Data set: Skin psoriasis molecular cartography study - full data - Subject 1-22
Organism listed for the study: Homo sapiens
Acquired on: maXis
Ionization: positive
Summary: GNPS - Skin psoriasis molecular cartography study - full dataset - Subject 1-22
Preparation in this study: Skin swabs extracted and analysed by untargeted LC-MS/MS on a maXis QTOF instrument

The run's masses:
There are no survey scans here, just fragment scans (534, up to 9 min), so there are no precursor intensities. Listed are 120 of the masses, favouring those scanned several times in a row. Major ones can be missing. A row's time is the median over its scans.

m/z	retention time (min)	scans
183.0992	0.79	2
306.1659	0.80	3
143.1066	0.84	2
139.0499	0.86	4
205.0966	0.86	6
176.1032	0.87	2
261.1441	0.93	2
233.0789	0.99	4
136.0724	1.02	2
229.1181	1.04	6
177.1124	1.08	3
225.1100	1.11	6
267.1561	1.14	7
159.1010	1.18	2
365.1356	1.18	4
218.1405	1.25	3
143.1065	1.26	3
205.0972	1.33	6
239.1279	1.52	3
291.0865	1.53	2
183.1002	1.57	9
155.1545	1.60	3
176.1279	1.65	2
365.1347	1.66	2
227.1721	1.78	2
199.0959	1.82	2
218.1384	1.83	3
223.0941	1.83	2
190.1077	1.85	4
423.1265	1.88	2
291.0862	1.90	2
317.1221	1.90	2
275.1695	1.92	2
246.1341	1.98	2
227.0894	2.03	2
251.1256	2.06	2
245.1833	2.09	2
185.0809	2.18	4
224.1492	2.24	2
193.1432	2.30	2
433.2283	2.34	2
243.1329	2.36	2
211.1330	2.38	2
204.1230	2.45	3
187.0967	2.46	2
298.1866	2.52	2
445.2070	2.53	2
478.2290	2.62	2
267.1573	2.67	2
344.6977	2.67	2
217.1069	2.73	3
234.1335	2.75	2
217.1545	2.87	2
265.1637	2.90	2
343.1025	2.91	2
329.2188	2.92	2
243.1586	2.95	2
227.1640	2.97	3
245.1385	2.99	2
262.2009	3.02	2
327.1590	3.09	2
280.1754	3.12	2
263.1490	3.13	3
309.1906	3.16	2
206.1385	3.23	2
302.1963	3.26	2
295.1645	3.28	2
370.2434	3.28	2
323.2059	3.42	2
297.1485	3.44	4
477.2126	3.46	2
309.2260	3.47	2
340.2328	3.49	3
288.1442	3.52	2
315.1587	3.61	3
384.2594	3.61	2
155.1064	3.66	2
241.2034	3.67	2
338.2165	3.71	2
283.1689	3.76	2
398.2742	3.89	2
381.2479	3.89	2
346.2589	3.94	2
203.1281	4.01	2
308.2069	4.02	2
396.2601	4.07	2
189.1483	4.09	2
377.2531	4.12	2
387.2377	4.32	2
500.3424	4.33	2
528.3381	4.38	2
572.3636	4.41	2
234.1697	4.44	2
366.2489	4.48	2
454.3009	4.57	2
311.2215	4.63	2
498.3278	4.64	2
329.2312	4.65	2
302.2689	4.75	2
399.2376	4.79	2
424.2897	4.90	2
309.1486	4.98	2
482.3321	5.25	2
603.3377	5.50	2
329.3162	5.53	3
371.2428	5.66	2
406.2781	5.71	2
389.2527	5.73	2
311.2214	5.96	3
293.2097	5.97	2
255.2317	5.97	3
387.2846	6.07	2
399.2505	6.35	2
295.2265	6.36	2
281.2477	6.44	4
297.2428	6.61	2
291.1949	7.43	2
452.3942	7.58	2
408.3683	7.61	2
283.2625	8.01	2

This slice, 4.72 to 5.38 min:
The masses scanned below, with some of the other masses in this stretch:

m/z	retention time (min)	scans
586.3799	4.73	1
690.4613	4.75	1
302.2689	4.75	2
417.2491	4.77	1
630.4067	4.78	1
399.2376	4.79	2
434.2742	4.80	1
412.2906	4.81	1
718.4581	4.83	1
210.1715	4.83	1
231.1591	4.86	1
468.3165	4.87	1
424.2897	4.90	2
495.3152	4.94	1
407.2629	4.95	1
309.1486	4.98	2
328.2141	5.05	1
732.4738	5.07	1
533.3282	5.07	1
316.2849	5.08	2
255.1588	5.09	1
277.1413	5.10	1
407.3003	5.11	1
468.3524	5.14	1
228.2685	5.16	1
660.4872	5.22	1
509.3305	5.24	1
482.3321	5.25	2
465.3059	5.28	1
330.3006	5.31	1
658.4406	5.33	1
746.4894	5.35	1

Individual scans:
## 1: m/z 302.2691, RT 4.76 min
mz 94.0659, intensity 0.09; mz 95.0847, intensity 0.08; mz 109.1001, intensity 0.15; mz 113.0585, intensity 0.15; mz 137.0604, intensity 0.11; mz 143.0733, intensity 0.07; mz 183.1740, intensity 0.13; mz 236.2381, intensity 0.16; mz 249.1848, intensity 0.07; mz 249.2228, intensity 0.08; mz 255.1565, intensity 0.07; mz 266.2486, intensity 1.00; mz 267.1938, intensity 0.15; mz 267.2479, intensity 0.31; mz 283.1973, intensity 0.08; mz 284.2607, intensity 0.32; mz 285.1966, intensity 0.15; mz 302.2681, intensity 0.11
Ion formula probably C17H36NO3+. Estimated probability 0.83.
Peak assignments: m/z 302.2681 C17H36NO3+ precursor | m/z 266.2486 C17H32NO+ (loss of 2 H2O) | m/z 249.2228 C17H29O+ (loss of 2 H2O + NH3) | m/z 236.2381 C16H30N+ | m/z 183.1740 C12H23O+ | m/z 113.0585 C6H9O2+ | m/z 109.1001 C8H13+ | m/z 95.0847 C7H11+ | m/z 94.0659 C6H8N+

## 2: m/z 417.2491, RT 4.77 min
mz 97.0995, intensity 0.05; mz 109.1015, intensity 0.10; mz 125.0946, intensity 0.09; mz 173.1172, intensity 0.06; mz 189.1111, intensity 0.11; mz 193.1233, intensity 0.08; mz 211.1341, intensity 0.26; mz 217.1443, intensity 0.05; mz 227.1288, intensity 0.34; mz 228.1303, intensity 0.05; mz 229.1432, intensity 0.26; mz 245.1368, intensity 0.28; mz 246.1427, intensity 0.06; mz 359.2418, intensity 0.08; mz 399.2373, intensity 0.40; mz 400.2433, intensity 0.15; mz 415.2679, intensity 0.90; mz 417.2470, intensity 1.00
Ion formula probably C21H37O8+. This ion alone may not settle the call. Estimated probability 0.66.
Peak assignments: m/z 417.2470 C21H37O8+ precursor | m/z 399.2373 C21H35O7+ (loss of H2O) | m/z 359.2418 C19H35O6+ (loss of C2H2O2) | m/z 245.1368 C12H21O5+ | m/z 229.1432 C12H21O4+ | m/z 227.1288 C12H19O4+ | m/z 217.1443 C11H21O4+ | m/z 211.1341 C12H19O3+ | m/z 193.1233 C12H17O2+ | m/z 189.1111 C9H17O4+ | m/z 173.1172 C9H17O3+ | m/z 109.1015 C8H13+

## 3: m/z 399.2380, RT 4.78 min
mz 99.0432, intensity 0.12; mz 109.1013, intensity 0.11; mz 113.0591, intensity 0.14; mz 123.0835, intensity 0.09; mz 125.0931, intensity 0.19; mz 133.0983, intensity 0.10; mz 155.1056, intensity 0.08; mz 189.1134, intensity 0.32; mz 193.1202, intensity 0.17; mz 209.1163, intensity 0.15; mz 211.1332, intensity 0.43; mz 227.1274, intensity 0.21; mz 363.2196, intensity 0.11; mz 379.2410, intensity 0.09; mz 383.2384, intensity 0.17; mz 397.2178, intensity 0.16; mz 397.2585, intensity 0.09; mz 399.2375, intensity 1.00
Ion formula probably C21H35O7+. A better scan would help confirm this.

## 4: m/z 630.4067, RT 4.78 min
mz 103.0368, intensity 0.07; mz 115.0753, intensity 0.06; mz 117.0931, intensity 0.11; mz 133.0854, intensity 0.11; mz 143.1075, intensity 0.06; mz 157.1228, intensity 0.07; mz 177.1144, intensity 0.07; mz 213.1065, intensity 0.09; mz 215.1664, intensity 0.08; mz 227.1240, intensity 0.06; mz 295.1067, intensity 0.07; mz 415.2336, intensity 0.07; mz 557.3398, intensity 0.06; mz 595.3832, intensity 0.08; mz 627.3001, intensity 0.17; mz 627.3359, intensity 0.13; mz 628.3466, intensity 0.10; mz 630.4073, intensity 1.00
Composition C29H60NO13+; not identified further. A better scan would help confirm this.

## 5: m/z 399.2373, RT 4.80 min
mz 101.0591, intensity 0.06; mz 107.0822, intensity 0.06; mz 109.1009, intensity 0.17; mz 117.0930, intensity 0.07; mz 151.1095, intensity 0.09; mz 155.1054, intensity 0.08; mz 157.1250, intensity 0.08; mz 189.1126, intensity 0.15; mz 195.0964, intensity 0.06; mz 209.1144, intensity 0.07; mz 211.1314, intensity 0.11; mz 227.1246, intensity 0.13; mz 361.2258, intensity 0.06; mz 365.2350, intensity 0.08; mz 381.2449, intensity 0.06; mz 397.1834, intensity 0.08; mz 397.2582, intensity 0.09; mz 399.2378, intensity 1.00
Ion formula probably C21H35O7+.

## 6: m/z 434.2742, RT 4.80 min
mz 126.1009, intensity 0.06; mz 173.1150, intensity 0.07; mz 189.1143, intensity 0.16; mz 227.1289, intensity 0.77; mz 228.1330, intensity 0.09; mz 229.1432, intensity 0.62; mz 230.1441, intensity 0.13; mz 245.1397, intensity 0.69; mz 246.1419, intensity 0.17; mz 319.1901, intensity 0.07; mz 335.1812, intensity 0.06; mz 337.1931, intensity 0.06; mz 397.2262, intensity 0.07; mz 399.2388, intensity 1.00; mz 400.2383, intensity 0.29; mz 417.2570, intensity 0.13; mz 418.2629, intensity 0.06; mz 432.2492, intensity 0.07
Ion formula probably C21H40NO8+.
Peak assignments: m/z 399.2388 C21H35O7+ (loss of H2O + NH3) | m/z 319.1901 C19H27O4+ | m/z 245.1397 C12H21O5+ | m/z 229.1432 C12H21O4+ | m/z 227.1289 C12H19O4+ | m/z 189.1143 C12H15NO+•

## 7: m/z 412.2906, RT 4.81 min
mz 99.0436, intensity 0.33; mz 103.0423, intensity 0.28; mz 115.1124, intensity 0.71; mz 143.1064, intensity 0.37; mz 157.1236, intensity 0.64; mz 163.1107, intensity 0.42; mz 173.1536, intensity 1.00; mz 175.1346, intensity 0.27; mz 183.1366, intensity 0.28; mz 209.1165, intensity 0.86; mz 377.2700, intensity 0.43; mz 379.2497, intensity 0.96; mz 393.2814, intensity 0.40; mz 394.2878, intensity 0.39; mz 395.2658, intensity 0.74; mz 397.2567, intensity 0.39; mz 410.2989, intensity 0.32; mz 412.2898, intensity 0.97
Precursor loses NH3 to 395.2658. Fragments with one fitting formula: 115.1124 C7H15O+. No formula scored well. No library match.

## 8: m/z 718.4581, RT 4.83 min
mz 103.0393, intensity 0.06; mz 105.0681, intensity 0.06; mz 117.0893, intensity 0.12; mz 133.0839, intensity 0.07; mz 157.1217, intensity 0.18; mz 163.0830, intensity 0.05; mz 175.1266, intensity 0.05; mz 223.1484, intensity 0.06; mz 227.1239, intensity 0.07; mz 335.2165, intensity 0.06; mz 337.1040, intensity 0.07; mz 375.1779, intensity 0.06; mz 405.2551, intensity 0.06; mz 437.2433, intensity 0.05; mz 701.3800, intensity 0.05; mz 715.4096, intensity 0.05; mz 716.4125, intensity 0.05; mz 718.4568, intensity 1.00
Fragments with one fitting formula: 103.0393 C4H7O3+. No formula scored well. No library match.

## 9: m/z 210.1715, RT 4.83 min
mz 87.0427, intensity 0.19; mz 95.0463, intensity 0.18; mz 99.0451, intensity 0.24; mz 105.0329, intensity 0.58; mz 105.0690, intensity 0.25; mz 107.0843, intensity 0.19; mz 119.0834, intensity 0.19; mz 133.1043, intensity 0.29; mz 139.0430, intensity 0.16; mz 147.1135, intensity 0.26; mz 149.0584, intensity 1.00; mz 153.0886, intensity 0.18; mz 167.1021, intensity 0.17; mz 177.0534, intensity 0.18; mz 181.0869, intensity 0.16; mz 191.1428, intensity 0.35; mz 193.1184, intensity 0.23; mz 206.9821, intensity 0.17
No formula scored well. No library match.

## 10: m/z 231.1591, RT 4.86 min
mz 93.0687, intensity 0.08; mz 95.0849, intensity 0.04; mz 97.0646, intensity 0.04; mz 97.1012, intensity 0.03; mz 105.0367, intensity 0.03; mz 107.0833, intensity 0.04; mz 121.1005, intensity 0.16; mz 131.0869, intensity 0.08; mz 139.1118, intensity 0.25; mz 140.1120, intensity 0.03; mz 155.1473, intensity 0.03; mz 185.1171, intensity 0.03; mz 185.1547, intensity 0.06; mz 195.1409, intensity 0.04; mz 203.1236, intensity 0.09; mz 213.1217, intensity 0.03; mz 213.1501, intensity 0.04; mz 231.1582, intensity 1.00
Tentatively 10-ethoxy-10-oxodecanoic acid, CCOC(=O)CCCCCCCCC(=O)O (C12H22O4, [M+H]+). Estimated probability 0.57.
Structure candidates for C12H22O4 [M+H]+, most likely first: 10-ethoxy-10-oxodecanoic acid, CCOC(=O)CCCCCCCCC(=O)O: 57% | Dodecanedioic acid, O=C(O)CCCCCCCCCCC(=O)O: 4% | something else: 39%
Peak assignments: m/z 231.1582 C12H23O4+ precursor | m/z 185.1547 C11H21O2+ (loss of CH2O2) | m/z 185.1171 C10H17O3+ (loss of C2H6O) | m/z 139.1118 C9H15O+ (loss of C3H8O3) | m/z 121.1005 C9H13+ | m/z 97.1012 C7H13+ | m/z 97.0646 C6H9O+ | m/z 95.0849 C7H11+ | m/z 93.0687 C7H9+

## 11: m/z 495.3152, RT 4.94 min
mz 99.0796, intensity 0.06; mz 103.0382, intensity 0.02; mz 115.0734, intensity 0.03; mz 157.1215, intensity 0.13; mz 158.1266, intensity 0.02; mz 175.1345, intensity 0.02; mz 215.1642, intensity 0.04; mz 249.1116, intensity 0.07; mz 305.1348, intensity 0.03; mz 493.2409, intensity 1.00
Composition C24H47O10+; not identified further. A better scan would help confirm this. Much of the strong signal is not assigned to this ion.

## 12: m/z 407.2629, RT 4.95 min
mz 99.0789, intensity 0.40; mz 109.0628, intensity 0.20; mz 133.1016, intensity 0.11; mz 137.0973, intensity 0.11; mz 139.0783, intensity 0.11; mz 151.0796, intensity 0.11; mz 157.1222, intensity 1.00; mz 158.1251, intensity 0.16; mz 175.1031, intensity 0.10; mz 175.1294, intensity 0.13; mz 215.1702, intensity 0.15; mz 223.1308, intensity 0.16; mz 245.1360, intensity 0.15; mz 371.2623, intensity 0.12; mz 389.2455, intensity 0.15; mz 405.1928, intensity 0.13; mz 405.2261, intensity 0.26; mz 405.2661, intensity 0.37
Ion formula probably C20H39O8+. A better scan would help confirm this.

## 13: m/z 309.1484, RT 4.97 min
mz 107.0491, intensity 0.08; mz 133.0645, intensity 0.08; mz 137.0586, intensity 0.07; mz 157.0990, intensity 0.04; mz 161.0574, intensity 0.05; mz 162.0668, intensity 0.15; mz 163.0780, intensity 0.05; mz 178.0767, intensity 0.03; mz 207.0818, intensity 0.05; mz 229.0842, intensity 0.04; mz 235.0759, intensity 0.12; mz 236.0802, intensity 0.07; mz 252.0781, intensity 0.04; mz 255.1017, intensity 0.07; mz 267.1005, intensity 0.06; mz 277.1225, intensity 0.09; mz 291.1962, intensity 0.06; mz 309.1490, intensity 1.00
Ion C20H21O3+, likely [M+H]+ of C20H20O3; structure open. Estimated probability 0.86.
Peak assignments: m/z 309.1490 C20H21O3+ precursor | m/z 277.1225 C19H17O2+ (loss of CH4O) | m/z 267.1005 C17H15O3+ (loss of C3H6) | m/z 255.1017 C16H15O3+ (loss of C4H6) | m/z 252.0781 C16H12O3+• | m/z 235.0759 C16H11O2+ (loss of C4H10O) | m/z 229.0842 C14H13O3+ (loss of C6H8) | m/z 207.0818 C15H11O+ | m/z 178.0767 C14H10+• | m/z 162.0668 C10H10O2+• | m/z 137.0586 C8H9O2+ | m/z 133.0645 C9H9O+ | m/z 107.0491 C7H7O+

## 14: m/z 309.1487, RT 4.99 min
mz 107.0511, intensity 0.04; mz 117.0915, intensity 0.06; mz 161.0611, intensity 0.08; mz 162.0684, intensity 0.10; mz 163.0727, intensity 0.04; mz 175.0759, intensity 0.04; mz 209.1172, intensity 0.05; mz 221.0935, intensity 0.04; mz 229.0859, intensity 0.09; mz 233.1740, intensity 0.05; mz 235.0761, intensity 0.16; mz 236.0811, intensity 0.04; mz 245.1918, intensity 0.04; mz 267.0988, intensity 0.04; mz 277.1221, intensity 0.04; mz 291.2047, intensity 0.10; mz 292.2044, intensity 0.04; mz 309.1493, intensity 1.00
Ion formula probably C20H21O3+.

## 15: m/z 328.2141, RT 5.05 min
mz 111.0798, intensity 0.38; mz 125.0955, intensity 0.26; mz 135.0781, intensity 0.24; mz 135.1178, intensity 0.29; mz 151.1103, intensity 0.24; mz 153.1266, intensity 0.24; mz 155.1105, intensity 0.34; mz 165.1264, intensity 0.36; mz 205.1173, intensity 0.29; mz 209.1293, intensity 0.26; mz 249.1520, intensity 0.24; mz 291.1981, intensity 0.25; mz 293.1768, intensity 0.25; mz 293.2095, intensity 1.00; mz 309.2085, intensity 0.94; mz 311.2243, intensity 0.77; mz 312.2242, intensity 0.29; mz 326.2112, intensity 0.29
Precursor loses H2O + NH3 to 293.1768. Fragments with one fitting formula: 135.1178 C10H15+. No formula scored well. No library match.

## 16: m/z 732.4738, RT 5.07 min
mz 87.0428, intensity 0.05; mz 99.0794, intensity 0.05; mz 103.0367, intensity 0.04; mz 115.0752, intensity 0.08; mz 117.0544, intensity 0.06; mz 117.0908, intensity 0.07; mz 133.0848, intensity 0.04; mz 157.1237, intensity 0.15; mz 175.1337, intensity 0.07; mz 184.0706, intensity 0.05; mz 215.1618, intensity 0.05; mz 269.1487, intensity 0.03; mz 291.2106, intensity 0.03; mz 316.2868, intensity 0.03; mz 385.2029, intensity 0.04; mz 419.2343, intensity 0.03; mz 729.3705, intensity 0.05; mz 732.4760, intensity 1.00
Fragments with one fitting formula: 117.0544 C5H9O3+, 87.0428 C4H7O2+. No formula scored well. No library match.

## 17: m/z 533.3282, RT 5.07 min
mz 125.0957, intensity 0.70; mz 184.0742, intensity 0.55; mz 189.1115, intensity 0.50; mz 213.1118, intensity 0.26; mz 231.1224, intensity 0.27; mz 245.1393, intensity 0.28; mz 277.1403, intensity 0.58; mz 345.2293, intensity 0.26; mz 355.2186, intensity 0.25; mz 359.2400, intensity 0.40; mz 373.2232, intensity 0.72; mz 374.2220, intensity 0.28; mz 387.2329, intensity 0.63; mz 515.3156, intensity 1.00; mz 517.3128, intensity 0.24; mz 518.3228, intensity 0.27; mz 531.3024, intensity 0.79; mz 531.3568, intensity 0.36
Precursor loses H2O to 515.3156. No formula scored well. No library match.

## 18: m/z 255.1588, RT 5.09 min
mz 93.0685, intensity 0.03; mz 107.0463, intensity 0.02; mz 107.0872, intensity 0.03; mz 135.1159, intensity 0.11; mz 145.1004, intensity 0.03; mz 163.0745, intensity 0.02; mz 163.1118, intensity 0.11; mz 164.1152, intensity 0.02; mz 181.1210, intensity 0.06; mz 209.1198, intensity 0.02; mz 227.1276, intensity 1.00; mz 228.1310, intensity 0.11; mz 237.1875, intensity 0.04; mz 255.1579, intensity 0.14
Ion C14H23O4+, likely [M+H]+ of C14H22O4; structure open. Estimated probability 0.95.
Peak assignments: m/z 255.1579 C14H23O4+ precursor | m/z 227.1276 C12H19O4+ (loss of C2H4) | m/z 181.1210 C11H17O2+ (loss of C3H6O2) | m/z 163.1118 C11H15O+ (loss of C3H8O3) | m/z 135.1159 C10H15+

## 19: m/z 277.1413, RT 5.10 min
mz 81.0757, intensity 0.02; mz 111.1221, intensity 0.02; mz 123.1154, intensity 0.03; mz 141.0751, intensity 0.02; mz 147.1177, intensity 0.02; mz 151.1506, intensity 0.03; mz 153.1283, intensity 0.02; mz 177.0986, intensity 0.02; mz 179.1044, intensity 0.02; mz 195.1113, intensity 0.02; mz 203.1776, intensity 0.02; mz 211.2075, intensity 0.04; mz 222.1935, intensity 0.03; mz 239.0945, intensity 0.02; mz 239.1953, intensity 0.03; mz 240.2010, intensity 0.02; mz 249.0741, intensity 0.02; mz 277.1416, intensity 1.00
Elutes with scan 18, and the two masses fit one molecule, C14H22O4, as [M+H]+ there and [M+Na]+ here. The ion is then C14H22NaO4+.

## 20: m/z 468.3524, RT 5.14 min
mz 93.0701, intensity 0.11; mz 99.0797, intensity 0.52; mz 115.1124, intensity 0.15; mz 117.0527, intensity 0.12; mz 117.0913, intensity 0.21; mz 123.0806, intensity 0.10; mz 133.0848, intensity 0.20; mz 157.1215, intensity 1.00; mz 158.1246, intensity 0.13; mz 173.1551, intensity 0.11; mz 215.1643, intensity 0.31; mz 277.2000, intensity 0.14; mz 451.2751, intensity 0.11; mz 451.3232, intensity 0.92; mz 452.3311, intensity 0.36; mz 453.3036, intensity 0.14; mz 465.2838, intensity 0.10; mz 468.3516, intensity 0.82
Candidate ion formulas, none certain: C23H50NO8+, score 0.87; C27H50NO3S+, score 0.10. The first would be C23H46O8 as [M+NH4]+. If C23H50NO8+: assigned ions: 451.3232 C23H47O8+, 277.2000 C14H29O5+, 215.1643 C12H23O3+, 157.1215 C9H17O2+, 133.0848 C6H13O3+, 123.0806 C8H11O+, 117.0913 C6H13O2+, 115.1124 C7H15O+, 99.0797 C6H11O+, 93.0701 C7H9+. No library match.

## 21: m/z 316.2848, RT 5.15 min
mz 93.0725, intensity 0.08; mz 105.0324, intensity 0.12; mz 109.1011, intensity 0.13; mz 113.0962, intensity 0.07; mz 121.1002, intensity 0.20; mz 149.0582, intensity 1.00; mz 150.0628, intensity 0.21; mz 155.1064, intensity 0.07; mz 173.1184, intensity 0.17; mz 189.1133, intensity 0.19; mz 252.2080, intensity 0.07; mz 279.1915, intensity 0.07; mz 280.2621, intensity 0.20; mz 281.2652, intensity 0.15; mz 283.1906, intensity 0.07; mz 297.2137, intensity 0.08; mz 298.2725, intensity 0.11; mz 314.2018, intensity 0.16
Composition C18H38NO3+; not identified further.

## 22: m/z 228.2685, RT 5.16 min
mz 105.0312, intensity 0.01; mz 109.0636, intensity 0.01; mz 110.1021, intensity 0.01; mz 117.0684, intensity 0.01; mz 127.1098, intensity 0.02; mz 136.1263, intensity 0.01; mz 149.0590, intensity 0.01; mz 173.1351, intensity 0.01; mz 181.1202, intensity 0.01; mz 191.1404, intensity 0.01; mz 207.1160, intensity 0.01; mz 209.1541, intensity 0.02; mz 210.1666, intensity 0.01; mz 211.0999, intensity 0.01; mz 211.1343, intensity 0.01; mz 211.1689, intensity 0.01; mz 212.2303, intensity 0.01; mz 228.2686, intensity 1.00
Ion formula probably C15H34N+.

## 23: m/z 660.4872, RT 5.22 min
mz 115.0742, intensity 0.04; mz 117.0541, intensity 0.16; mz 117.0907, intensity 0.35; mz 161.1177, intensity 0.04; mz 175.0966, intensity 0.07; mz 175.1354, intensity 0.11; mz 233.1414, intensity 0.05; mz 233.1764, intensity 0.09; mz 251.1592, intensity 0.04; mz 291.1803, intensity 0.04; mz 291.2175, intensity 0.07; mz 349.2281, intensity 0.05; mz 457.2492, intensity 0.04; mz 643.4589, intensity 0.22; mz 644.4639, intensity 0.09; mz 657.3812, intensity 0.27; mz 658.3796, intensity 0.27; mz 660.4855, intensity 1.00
Ion formula probably C32H70NO12+. The call may need more than this one scan. Estimated probability 0.60.
Peak assignments: m/z 660.4855 C32H70NO12+ precursor | m/z 643.4589 C32H67O12+ (loss of NH3) | m/z 291.2175 C15H31O5+ | m/z 291.1803 C14H27O6+ | m/z 233.1764 C15H23NO+• | m/z 233.1414 C14H19NO2+• | m/z 175.1354 C12H17N+• | m/z 175.0966 C8H15O4+ | m/z 161.1177 C8H17O3+ | m/z 117.0907 C6H13O2+ | m/z 117.0541 C5H9O3+ | m/z 115.0742 C6H11O2+

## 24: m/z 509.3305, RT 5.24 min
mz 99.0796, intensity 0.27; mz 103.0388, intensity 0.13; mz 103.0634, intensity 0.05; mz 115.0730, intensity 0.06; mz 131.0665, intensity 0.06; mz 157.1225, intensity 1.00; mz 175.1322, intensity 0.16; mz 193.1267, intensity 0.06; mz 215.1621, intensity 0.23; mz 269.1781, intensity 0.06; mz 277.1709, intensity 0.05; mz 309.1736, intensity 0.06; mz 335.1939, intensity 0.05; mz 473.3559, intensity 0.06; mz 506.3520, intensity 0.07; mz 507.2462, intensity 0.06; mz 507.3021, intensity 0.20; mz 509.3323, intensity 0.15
Ion formula probably C25H49O10+. This ion alone may not settle the call. Estimated probability 0.64.
Peak assignments: m/z 509.3323 C25H49O10+ precursor | m/z 175.1322 C9H19O3+ | m/z 157.1225 C9H17O2+ | m/z 103.0388 C4H7O3+ | m/z 99.0796 C6H11O+

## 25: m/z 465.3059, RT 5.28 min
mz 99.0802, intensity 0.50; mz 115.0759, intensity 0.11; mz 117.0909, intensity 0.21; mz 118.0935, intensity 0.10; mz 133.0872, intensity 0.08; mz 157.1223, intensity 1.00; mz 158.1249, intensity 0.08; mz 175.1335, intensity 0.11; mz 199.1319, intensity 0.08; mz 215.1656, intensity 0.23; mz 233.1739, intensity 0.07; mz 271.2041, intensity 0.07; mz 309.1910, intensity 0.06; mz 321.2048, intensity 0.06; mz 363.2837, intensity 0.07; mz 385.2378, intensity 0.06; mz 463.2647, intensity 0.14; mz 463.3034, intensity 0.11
Ion C23H45O9+, likely [M+H]+ of C23H44O9; structure open. Estimated probability 0.71.
Peak assignments: m/z 309.1910 C14H29O7+ | m/z 233.1739 C12H25O4+ | m/z 215.1656 C12H23O3+ | m/z 199.1319 C11H19O3+ | m/z 175.1335 C9H19O3+ | m/z 157.1223 C9H17O2+ | m/z 117.0909 C6H13O2+ | m/z 115.0759 C6H11O2+ | m/z 99.0802 C6H11O+

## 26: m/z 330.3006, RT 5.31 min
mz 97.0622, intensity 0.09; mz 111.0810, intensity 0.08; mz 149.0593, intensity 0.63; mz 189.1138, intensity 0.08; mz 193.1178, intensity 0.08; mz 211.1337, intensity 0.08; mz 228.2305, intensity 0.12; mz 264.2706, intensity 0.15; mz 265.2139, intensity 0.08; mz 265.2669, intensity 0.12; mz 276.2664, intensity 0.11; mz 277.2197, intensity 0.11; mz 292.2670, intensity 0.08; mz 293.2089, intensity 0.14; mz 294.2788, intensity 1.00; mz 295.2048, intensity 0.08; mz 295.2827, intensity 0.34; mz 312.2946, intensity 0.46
Composition C19H40NO3+; not identified further.

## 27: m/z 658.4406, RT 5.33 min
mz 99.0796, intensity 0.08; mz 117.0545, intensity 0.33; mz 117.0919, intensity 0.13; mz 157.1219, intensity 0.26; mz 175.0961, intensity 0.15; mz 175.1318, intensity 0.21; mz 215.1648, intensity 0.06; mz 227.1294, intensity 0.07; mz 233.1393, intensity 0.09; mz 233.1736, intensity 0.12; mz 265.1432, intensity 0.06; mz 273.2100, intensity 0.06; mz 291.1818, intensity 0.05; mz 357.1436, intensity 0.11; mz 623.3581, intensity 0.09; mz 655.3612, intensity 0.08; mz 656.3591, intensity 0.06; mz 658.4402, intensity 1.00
Fragments with one fitting formula: 117.0919 C6H13O2+, 117.0545 C5H9O3+. Candidate ion formulas, none certain: C33H66NNaO8P+, score 0.18; C35H65NO8P+, score 0.09. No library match.

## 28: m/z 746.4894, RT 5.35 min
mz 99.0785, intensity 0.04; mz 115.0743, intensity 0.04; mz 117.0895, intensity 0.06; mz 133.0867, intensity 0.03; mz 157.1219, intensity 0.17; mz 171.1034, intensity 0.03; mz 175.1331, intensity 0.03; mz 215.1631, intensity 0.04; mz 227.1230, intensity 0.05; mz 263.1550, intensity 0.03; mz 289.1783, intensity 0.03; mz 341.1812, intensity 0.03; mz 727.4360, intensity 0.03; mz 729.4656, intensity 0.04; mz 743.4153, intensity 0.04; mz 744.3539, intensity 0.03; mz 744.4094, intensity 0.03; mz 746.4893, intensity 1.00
Precursor loses NH3 to 729.4656. Candidate ion formulas, none certain: C41H68N3O9+, score 0.10. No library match.

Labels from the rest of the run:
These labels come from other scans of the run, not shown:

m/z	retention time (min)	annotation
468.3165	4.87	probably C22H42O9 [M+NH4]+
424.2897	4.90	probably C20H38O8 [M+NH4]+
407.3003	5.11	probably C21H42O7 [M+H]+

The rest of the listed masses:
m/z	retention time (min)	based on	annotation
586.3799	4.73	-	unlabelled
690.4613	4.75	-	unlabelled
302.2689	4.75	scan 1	tentatively C17H36NO3+
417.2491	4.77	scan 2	tentatively C21H37O8+
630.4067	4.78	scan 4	probably C29H60NO13+
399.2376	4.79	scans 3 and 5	tentatively C21H35O7+
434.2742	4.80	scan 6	tentatively C21H40NO8+
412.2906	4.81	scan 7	unlabelled
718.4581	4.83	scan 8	unlabelled
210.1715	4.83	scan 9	unlabelled
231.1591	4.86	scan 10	tentatively 10-ethoxy-10-oxodecanoic acid, C12H22O4 [M+H]+
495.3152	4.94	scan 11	probably C24H47O10+ (the spectrum may be mixed)
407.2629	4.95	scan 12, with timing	probably [M+H]+ of the molecule that gives 424.2897 (C20H38O8)
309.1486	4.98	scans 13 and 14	probably C20H20O3 [M+H]+
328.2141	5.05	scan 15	unlabelled
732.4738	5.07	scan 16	unlabelled
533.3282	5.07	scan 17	unlabelled
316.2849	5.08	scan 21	probably C18H38NO3+
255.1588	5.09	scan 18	probably C14H22O4 [M+H]+
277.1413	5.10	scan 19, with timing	probably [M+Na]+ of the molecule that gives 255.1588 (C14H22O4)
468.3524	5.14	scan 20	unlabelled
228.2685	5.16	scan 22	tentatively C15H34N+
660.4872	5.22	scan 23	tentatively C32H70NO12+
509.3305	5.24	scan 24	tentatively C25H49O10+
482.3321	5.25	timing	probably [M+NH4]+ of the molecule that gives 465.3059 (C23H44O9)
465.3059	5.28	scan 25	probably C23H44O9 [M+H]+
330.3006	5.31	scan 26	probably C19H40NO3+
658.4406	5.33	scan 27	unlabelled
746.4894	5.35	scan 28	unlabelled

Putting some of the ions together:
- At 4.90 min, 2 masses probably come from one molecule, C20H38O8: 424.2897 [M+NH4]+ and 407.2629 [M+H]+.
- At 5.09 min, 2 masses probably come from one molecule, C14H22O4: 255.1588 [M+H]+ and 277.1413 [M+Na]+.
- At 5.28 min, 2 masses probably come from one molecule, C23H44O9: 465.3059 [M+H]+ and 482.3321 [M+NH4]+.